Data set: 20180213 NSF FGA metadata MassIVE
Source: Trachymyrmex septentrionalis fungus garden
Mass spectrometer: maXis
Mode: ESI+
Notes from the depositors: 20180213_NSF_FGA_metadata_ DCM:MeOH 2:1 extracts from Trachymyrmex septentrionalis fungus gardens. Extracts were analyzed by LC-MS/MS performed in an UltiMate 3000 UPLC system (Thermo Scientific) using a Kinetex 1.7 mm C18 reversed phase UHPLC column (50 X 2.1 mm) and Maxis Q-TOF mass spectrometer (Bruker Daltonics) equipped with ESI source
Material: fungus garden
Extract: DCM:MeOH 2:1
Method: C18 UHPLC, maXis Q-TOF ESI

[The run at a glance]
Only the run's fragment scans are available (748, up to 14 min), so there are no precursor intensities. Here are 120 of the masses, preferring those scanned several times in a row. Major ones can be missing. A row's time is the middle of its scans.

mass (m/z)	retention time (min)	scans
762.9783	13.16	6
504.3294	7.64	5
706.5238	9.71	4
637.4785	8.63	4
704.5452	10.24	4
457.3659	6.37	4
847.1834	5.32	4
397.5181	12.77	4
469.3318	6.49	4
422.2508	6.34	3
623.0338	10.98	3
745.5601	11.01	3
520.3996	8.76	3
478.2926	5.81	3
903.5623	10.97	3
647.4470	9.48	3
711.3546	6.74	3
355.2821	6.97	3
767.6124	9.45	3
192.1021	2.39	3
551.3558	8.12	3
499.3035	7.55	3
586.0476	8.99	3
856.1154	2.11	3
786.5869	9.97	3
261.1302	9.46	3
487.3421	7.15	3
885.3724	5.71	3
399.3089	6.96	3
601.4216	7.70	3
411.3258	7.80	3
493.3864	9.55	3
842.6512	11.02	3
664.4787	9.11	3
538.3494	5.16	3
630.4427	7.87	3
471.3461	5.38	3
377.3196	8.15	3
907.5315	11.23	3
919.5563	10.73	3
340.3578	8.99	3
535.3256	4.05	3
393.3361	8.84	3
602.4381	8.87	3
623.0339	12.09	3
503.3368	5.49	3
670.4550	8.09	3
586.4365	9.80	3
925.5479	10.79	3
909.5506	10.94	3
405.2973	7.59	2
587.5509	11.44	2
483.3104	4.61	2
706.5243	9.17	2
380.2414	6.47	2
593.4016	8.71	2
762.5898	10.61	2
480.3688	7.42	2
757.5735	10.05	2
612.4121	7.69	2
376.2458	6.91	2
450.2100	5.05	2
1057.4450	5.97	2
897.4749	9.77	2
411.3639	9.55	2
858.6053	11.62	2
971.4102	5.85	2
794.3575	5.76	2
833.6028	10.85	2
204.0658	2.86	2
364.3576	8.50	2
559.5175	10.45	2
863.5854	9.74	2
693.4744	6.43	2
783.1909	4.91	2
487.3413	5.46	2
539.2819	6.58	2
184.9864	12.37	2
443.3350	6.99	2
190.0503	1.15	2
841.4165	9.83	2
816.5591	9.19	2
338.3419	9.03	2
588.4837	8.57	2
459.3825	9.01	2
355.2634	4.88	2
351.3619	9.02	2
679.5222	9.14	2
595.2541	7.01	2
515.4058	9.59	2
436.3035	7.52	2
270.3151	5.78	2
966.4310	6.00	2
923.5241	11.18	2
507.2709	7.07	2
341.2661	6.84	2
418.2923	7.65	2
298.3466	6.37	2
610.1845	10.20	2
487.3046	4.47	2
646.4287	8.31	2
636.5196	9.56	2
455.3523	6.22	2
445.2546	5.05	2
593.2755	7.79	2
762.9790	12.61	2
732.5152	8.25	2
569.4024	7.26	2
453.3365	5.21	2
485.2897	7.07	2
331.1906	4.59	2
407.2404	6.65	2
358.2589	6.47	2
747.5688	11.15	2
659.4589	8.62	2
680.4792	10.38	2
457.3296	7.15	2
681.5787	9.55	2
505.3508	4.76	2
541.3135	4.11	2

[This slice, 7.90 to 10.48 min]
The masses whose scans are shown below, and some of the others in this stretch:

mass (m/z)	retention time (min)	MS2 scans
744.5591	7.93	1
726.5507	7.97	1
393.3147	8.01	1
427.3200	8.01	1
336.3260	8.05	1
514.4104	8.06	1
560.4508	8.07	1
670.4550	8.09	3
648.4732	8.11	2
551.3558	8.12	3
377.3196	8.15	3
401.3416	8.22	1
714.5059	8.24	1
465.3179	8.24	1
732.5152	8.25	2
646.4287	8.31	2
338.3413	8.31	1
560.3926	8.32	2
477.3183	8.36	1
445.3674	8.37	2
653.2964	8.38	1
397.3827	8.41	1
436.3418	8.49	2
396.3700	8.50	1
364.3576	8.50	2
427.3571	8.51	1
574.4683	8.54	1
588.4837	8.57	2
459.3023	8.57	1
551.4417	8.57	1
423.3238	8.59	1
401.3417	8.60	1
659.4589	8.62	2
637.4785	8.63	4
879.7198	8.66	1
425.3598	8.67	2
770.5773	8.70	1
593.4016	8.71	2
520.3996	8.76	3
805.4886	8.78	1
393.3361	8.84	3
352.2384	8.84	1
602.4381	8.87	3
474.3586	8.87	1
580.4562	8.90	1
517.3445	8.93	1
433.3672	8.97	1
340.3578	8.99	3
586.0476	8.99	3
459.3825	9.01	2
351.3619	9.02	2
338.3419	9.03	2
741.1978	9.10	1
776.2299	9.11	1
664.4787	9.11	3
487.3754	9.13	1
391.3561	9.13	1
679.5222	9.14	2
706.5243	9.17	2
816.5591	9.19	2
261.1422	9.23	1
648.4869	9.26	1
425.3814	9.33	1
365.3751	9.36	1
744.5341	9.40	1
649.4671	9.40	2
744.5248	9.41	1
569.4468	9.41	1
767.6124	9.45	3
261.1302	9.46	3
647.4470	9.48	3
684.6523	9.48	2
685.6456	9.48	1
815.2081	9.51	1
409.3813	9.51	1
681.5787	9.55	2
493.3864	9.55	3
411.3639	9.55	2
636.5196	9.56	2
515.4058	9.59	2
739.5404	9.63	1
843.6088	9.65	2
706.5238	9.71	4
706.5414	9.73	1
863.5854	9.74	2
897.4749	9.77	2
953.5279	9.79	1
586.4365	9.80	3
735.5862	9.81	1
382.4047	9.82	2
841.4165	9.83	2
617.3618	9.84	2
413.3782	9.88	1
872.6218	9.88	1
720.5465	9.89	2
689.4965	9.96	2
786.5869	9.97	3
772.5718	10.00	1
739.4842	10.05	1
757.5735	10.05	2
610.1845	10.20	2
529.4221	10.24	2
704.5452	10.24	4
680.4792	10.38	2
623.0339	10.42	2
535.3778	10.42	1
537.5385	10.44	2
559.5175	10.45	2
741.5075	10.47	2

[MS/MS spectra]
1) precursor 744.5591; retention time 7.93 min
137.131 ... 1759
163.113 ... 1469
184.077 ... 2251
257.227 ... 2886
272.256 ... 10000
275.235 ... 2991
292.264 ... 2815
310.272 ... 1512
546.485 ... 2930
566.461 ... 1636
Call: Tentative composition C41H78NO10+. Estimated probability 0.84. Class: Sphingolipids.
Peak formulas, by exact mass: 566.461: C30H64NO8+; 546.485: C35H64NO3+; 310.272: C19H36NO2+; 292.264: C19H34NO+; 275.235: C19H31O+; 272.256: C16H34NO2+; 257.227: C19H29+; 184.077: C12H10NO+; 137.131: C10H17+

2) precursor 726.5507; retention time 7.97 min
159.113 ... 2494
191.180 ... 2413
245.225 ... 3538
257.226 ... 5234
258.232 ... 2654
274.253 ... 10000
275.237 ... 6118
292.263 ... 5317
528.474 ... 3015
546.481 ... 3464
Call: Likely formula C41H75NO9 ([M+H]+, ion C41H76NO9+). Estimated probability 0.89. Class: Sphingolipids.
Peak formulas, by exact mass: 528.474: C35H62NO2+; 292.263: C19H34NO+; 275.237: C19H31O+; 274.253: C19H32N+; 257.226: C19H29+; 245.225: C18H29+; 191.180: C14H23+

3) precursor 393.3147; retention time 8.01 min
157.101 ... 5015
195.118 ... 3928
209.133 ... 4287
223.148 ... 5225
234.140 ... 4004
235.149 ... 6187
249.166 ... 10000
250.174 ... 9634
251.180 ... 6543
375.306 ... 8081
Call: Tentative composition C28H41O+. Estimated probability 0.86.
Peak formulas, by exact mass: 375.306: C28H39+; 251.180: C19H23+; 235.149: C18H19+; 223.148: C17H19+; 209.133: C16H17+; 195.118: C15H15+; 157.101: C12H13+

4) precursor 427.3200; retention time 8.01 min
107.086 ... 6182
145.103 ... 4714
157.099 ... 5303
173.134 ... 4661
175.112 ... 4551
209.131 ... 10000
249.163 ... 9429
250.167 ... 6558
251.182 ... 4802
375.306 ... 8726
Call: Tentative composition C28H43O3+. This scan alone may not settle the call. Some main peaks are unassigned, so the spectrum may be mixed.

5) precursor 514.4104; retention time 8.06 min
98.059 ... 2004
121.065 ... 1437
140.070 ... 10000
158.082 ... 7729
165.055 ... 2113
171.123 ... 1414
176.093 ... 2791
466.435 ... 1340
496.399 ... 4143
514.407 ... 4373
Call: Tentative composition C29H56NO6+. Estimated probability 0.60.
Peak formulas, by exact mass: 514.407: C29H56NO6+ (precursor); 496.399: C29H54NO5+; 165.055: C9H9O3+; 158.082: C7H12NO3+; 140.070: C7H10NO2+; 121.065: C8H9O+; 98.059: C5H8NO+

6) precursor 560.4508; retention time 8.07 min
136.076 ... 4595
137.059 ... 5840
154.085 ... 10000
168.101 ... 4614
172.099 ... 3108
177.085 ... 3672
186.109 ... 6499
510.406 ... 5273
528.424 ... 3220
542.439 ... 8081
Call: Losses from the precursor: H2O to 542.439, CH4O to 528.424.

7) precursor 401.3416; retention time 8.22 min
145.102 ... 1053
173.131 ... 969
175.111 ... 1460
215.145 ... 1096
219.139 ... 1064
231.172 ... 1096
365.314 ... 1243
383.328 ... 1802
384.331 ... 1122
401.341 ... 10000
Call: Composition C27H45O2+; not identified further.

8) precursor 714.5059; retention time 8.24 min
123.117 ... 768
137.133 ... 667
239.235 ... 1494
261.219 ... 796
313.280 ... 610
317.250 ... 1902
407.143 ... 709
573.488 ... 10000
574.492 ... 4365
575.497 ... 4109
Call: phosphatidylethanolamine; PE 34:3; C39H72NO8P; [M+H]+.
Peak formulas, by exact mass: 573.488: C37H65O4+; 261.219: C18H29O+; 239.235: C16H31O+; 137.133: C10H17+; 123.117: C9H15+

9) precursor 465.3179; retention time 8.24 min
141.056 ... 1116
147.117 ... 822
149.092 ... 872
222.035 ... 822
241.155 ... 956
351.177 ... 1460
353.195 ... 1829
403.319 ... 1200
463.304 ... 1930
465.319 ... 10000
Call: Fragments with one fitting formula: 147.117 C11H15+.

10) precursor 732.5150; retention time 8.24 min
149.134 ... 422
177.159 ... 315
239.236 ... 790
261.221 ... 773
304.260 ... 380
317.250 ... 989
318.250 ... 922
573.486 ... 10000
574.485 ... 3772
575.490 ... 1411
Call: Tentative composition C39H75NO9P+. Estimated probability 0.61.
Peak formulas, by exact mass: 574.485: C36H64NO4+; 573.486: C37H65O4+; 317.250: C21H33O2+; 261.221: C18H29O+; 239.236: C16H31O+

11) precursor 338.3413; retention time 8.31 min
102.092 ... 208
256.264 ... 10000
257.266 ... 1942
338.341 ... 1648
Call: Likely formula C22H43NO ([M+H]+, ion C22H44NO+). Estimated probability 0.99. Class: Fatty Acyls.
Possible structures for C22H43NO [M+H]+ (probability): N-cyclohexylhexadecanamide, CCCCCCCCCCCCCCCC(=O)NC1CCCCC1 (0.53); other (0.47)
Peak formulas, by exact mass: 338.341: C22H44NO+ (precursor); 256.264: C16H34NO+

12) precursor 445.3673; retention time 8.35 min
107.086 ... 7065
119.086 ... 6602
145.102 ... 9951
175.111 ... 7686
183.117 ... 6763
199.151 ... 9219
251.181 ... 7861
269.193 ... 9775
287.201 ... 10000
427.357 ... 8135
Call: Composition C29H49O3+; not identified further. Estimated probability 0.95. Class: Steroids and steroid derivatives.
Peak formulas, by exact mass: 427.357: C29H47O2+; 287.201: C19H27O2+; 183.117: C14H15+; 175.111: C12H15O+; 119.086: C9H11+; 107.086: C8H11+

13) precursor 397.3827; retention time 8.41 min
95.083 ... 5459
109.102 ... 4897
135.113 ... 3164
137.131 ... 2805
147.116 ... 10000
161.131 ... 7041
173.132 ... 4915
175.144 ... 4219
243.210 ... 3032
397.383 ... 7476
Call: Composition C29H49+; not identified further.

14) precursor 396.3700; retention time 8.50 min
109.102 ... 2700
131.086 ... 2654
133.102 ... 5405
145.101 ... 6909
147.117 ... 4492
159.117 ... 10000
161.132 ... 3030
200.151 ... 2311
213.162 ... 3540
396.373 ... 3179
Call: Fragments with one fitting formula: 161.132 C12H17+, 159.117 C12H15+, 147.117 C11H15+, 145.101 C11H13+, 133.102 C10H13+, 131.086 C10H11+, 109.102 C8H13+.

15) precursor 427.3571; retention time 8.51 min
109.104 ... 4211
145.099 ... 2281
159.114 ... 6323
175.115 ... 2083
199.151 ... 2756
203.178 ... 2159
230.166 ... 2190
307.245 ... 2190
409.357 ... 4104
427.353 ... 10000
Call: Tentative composition C29H47O2+. Some main peaks are unassigned, so the spectrum may be mixed.

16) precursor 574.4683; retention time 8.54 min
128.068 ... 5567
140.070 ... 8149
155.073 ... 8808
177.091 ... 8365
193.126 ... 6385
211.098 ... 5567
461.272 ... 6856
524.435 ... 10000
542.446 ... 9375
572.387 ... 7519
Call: Unknown.

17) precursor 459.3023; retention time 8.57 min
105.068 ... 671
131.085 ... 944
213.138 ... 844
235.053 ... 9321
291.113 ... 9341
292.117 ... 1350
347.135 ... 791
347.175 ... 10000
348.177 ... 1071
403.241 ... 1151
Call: Likely formula C28H43O3P ([M+H]+, ion C28H44O3P+). Estimated probability 0.87. Class: Benzene and substituted derivatives.
Possible structures for C28H43O3P [M+H]+ (probability): bis(2,4-ditert-butylphenyl) hydrogen phosphite, CC(C)(C)c1ccc(OP(O)Oc2ccc(C(C)(C)C)cc2C(C)(C)C)c(C(C)(C)C)c1 (0.49); bis(3,5-ditert-butylphenyl) hydrogen phosphite, CC(C)(C)c1cc(OP(O)Oc2cc(C(C)(C)C)cc(C(C)(C)C)c2)cc(C(C)(C)C)c1 (0.03); bis(3,4-ditert-butylphenyl) hydrogen phosphite, CC(C)(C)c1ccc(OP(O)Oc2ccc(C(C)(C)C)c(C(C)(C)C)c2)cc1C(C)(C)C (0.03); other (0.45)
Peak formulas, by exact mass: 403.241: C24H36O3P+; 347.175: C20H28O3P+; 291.113: C16H20O3P+; 131.085: C10H11+; 105.068: C8H9+

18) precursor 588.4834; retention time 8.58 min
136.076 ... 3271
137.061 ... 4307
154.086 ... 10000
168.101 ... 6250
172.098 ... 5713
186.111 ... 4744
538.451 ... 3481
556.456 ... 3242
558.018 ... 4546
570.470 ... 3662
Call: Tentative composition C33H66NO7+. Estimated probability 0.60.
Peak formulas, by exact mass: 570.470: C33H64NO6+; 556.456: C32H62NO6+; 186.111: C9H16NO3+; 168.101: C9H14NO2+; 154.086: C8H12NO2+; 137.061: C8H9O2+; 136.076: C8H10NO+

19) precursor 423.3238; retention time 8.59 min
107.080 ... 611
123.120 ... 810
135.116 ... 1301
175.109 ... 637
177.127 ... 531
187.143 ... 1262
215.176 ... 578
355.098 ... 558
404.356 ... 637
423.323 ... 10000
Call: Tentative composition C27H44NaO2+. This ion alone may not settle the call.

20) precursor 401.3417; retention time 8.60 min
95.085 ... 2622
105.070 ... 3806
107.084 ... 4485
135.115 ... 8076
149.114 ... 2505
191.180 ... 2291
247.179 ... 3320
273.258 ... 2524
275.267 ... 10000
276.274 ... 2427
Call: Tentative composition C27H45O2+. Some main peaks are unassigned, so the spectrum may be mixed.

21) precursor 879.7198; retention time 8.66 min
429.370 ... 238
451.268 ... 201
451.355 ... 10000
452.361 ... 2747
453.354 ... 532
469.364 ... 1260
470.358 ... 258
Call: Tentative composition C58H96NaO4+. Estimated probability 0.88. Class: Steroids and steroid derivatives.
Peak formulas, by exact mass: 453.354: C34H45+

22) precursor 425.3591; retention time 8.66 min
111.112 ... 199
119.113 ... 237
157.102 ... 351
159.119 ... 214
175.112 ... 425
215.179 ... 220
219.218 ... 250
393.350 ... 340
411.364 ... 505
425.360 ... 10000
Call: Not annotated.

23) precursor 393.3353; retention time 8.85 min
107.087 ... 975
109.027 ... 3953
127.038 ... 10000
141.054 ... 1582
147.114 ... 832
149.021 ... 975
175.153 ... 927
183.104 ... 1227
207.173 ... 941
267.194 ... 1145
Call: Tentative composition C25H45O3+. Estimated probability 0.84.
Peak formulas, by exact mass: 267.194: C16H27O3+; 207.173: C14H23O+; 141.054: C7H9O3+; 127.038: C6H7O3+; 109.027: C6H5O2+

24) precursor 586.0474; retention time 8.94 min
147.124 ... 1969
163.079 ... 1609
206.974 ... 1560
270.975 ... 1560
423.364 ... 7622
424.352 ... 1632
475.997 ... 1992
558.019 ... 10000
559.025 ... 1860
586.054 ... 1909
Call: Losses from the precursor: C2H4 to 558.019. Fragments with one fitting formula: 147.124 C5H15N4O+.

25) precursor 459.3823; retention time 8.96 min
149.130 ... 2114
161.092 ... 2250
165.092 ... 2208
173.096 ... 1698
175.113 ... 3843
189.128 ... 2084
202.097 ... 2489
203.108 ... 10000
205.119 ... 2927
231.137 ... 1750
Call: Composition C30H51O3+; not identified further. Estimated probability 0.90.
Peak formulas, by exact mass: 231.137: C15H19O2+; 203.108: C13H15O2+; 189.128: C13H17O+; 175.113: C12H15O+; 173.096: C12H13O+

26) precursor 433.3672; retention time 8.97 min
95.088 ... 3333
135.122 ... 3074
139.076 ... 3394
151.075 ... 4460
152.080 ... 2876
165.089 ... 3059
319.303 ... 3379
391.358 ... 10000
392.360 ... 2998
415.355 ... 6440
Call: Tentative composition C28H49O3+. Some main peaks are unassigned, so the spectrum may be mixed.

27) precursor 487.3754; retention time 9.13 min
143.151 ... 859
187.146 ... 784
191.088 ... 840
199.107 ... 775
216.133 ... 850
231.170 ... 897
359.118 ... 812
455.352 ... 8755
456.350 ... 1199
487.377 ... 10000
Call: Tentative composition C31H51O4+. This scan alone may not settle the call. Estimated probability 0.72.
Peak formulas, by exact mass: 487.377: C31H51O4+ (precursor); 455.352: C30H47O3+

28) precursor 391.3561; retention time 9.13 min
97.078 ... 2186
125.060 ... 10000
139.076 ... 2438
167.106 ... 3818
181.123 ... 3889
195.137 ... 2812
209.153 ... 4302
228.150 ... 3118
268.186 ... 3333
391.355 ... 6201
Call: Tentative formulas, best first: C26H47O2+ 0.32.

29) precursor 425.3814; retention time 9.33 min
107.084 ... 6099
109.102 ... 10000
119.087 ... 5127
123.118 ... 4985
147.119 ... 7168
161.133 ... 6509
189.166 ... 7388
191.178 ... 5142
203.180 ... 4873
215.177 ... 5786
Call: Tentative formulas, best first: C27H53OS+ 0.09. Fragments with one fitting formula: 161.133 C12H17+, 123.118 C9H15+, 109.102 C8H13+.

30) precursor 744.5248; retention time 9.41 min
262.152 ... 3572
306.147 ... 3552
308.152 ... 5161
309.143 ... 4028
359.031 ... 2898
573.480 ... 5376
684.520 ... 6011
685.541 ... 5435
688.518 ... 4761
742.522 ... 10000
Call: Unknown.

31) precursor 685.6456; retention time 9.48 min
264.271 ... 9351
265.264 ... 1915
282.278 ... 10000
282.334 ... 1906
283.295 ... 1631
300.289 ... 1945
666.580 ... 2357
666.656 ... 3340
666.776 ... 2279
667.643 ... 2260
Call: Tentative composition C42H86NO5+. The selected precursor is its M+1 isotope peak.

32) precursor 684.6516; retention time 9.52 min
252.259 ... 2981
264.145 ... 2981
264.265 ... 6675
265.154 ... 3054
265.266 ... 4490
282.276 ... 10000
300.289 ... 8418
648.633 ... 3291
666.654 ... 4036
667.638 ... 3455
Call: Tentative composition C42H86NO5+. Some main peaks are unassigned, so the spectrum may be mixed.

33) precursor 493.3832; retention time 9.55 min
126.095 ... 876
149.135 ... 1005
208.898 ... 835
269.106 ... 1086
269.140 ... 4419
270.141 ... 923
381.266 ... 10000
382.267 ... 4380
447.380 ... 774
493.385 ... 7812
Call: Tentative composition C28H54NaO5+. This scan alone may not settle the call.

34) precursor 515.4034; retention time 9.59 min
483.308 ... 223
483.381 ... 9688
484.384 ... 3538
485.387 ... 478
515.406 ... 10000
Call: Tentative formulas, best first: C28H55N2O6+ 0.15.

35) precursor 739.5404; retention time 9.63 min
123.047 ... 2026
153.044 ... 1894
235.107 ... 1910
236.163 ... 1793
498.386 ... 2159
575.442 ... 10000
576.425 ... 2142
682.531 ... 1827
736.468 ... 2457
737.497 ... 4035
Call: Not annotated.

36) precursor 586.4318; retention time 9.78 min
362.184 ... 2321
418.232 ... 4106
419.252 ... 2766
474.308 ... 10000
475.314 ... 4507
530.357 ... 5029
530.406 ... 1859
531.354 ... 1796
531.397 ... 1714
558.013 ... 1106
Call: Tentative composition C36H61NO3P+. This scan alone may not settle the call. Some main peaks are unassigned, so the spectrum may be mixed.

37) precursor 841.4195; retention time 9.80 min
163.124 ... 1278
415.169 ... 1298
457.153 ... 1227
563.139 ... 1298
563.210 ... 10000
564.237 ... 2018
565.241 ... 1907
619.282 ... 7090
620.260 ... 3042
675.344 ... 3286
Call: Tentative composition C49H61O12+. This scan alone may not settle the call. Estimated probability 0.74.
Possible structures for C49H60O12 [M+H]+ (probability): CC(C)(C)c1cc(CCC(=O)OCC(COC(=O)CCc2ccc(O)cc2)(COC(=O)CCc2ccc(O)cc2)COC(=O)CCc2ccc(O)cc2)cc(C(C)(C)C)c1O (0.23); other (0.77)
Peak formulas, by exact mass: 675.344: C47H47O4+; 565.241: C32H37O9+; 563.210: C28H35O12+; 415.169: C30H23O2+

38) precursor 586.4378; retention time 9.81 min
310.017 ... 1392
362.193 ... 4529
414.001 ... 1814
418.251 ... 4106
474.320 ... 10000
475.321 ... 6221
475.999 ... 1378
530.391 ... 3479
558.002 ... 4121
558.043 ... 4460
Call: Tentative composition C36H61NO3P+. This scan alone may not settle the call. Some main peaks are unassigned, so the spectrum may be mixed.

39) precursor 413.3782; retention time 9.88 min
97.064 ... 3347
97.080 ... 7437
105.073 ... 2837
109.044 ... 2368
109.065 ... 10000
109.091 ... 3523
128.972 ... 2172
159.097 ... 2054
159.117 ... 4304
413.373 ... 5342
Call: Tentative composition C29H49O+. Some main peaks are unassigned, so the spectrum may be mixed.

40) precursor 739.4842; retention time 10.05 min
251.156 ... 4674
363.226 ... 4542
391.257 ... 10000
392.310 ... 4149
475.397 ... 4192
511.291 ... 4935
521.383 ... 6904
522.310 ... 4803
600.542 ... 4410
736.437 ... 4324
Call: Tentative formulas, best first: C39H73NaO9P+ 0.27.

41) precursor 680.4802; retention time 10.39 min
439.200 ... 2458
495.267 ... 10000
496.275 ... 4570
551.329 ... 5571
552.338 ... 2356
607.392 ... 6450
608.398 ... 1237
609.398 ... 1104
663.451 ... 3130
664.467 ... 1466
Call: Likely Tris(2,4-di-tert-butylphenyl)phosphate, CC(C)(C)c1ccc(OP(=O)(Oc2ccc(C(C)(C)C)cc2C(C)(C)C)Oc2ccc(C(C)(C)C)cc2C(C)(C)C)c(C(C)(C)C)c1 (C42H63O4P, [M+NH4]+). Estimated probability 0.77. Class: Organic phosphoric acids and derivatives.
Possible structures for C42H63O4P [M+NH4]+ (probability): Tris(2,4-di-tert-butylphenyl)phosphate, CC(C)(C)c1ccc(OP(=O)(Oc2ccc(C(C)(C)C)cc2C(C)(C)C)Oc2ccc(C(C)(C)C)cc2C(C)(C)C)c(C(C)(C)C)c1 (0.77); other (0.23)
Peak formulas, by exact mass: 663.451: C42H64O4P+; 607.392: C38H56O4P+; 551.329: C34H48O4P+; 495.267: C30H40O4P+; 439.200: C26H32O4P+

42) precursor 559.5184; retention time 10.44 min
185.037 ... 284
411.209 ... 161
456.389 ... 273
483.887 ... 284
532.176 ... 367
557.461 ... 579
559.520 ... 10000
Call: Tentative composition C34H68N2NaO2+. This ion alone may not settle the call.

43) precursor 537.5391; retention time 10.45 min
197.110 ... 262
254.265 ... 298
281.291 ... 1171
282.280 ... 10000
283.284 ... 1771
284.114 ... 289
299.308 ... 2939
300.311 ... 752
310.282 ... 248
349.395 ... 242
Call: Likely formula C34H68N2O2 ([M+H]+, ion C34H69N2O2+). This scan alone may not settle the call. Estimated probability 0.92.
Possible structures for C34H68N2O2 [M+H]+ (probability): N-[2-(hexadecanoylamino)ethyl]hexadecanamide, CCCCCCCCCCCCCCCC(=O)NCCNC(=O)CCCCCCCCCCCCCCC (0.45); other (0.55)
Peak formulas, by exact mass: 282.280: C18H36NO+

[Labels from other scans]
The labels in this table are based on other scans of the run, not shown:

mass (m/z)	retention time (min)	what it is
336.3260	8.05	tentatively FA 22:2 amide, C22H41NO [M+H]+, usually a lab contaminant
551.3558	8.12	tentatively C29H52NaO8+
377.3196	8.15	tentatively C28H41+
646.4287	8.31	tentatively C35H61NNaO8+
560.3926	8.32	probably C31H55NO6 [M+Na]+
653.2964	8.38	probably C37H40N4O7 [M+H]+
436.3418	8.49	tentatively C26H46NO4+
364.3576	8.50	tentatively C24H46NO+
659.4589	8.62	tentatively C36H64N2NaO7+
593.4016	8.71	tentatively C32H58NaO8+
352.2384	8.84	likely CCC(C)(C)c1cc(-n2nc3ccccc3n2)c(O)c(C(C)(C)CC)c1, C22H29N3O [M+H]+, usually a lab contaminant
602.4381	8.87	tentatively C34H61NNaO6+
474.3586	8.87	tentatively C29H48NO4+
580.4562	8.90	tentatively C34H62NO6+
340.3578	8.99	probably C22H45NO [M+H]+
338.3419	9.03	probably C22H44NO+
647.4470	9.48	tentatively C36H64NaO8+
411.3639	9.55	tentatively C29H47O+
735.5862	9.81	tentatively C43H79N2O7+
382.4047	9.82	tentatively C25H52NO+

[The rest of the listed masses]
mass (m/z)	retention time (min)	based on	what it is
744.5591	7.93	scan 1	tentatively C41H78NO10+
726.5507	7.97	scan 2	probably C41H75NO9 [M+H]+
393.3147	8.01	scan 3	tentatively C28H41O+
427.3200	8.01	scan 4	tentatively C28H43O3+ (the spectrum may be mixed)
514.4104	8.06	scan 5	tentatively C29H56NO6+
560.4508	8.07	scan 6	unknown
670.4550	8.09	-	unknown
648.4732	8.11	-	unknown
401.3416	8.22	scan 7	probably C27H45O2+
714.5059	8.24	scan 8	PE 34:3, C39H72NO8P [M+H]+
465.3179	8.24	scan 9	unknown
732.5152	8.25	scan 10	tentatively C39H75NO9P+
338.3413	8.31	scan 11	probably C22H43NO [M+H]+
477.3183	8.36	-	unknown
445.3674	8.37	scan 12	C29H49O3+
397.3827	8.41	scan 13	probably C29H49+
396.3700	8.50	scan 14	unknown
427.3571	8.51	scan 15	tentatively C29H47O2+ (the spectrum may be mixed)
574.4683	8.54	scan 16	unknown
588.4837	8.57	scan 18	tentatively C33H66NO7+
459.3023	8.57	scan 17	probably C28H43O3P [M+H]+
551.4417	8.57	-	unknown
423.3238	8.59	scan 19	tentatively C27H44NaO2+
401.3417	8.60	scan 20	tentatively C27H45O2+ (the spectrum may be mixed)
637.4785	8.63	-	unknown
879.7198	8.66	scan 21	tentatively C58H96NaO4+
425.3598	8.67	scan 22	unknown
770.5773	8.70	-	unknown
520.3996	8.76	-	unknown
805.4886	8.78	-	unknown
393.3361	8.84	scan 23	tentatively C25H45O3+
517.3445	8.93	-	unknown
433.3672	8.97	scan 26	tentatively C28H49O3+ (the spectrum may be mixed)
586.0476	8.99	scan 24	unknown
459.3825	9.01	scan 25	C30H51O3+
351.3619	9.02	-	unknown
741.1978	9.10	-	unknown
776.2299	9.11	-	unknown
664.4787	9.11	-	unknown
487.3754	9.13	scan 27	tentatively C31H51O4+
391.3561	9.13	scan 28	unknown
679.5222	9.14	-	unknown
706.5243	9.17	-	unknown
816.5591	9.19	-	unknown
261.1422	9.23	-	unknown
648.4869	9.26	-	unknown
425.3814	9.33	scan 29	unknown
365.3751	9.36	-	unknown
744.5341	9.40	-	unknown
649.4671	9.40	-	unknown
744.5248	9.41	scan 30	unknown
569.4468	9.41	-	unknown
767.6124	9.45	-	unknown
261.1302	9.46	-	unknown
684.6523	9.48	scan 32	tentatively C42H86NO5+ (the spectrum may be mixed)
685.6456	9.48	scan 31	perhaps an isotope peak of C42H86NO5+
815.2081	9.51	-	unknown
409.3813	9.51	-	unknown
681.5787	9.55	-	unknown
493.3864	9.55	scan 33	tentatively C28H54NaO5+
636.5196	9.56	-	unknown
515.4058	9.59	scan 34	unknown
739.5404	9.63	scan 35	unknown
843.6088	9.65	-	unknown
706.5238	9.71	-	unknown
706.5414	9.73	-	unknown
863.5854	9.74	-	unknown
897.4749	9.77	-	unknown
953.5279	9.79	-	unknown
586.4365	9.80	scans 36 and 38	tentatively C36H61NO3P+ (the spectrum may be mixed)
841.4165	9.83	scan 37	tentatively C49H61O12+
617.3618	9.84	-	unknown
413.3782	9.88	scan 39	tentatively C29H49O+ (the spectrum may be mixed)
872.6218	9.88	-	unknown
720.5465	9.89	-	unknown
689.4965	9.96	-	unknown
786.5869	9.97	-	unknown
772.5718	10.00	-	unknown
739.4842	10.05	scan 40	unknown
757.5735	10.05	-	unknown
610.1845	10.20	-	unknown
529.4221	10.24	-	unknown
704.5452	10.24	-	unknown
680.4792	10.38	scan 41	likely Tris(2,4-di-tert-butylphenyl)phosphate, C42H63O4P [M+NH4]+, usually a lab contaminant
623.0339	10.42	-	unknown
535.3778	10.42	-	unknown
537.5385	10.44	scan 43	probably C34H68N2O2 [M+H]+
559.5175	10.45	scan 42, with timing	probably [M+Na]+ of the molecule that gives 537.5385 (C34H68N2O2)
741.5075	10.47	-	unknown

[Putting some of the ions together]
- At 10.44 min, 2 masses probably come from one molecule, C34H68N2O2: 537.5385 [M+H]+ and 559.5175 [M+Na]+.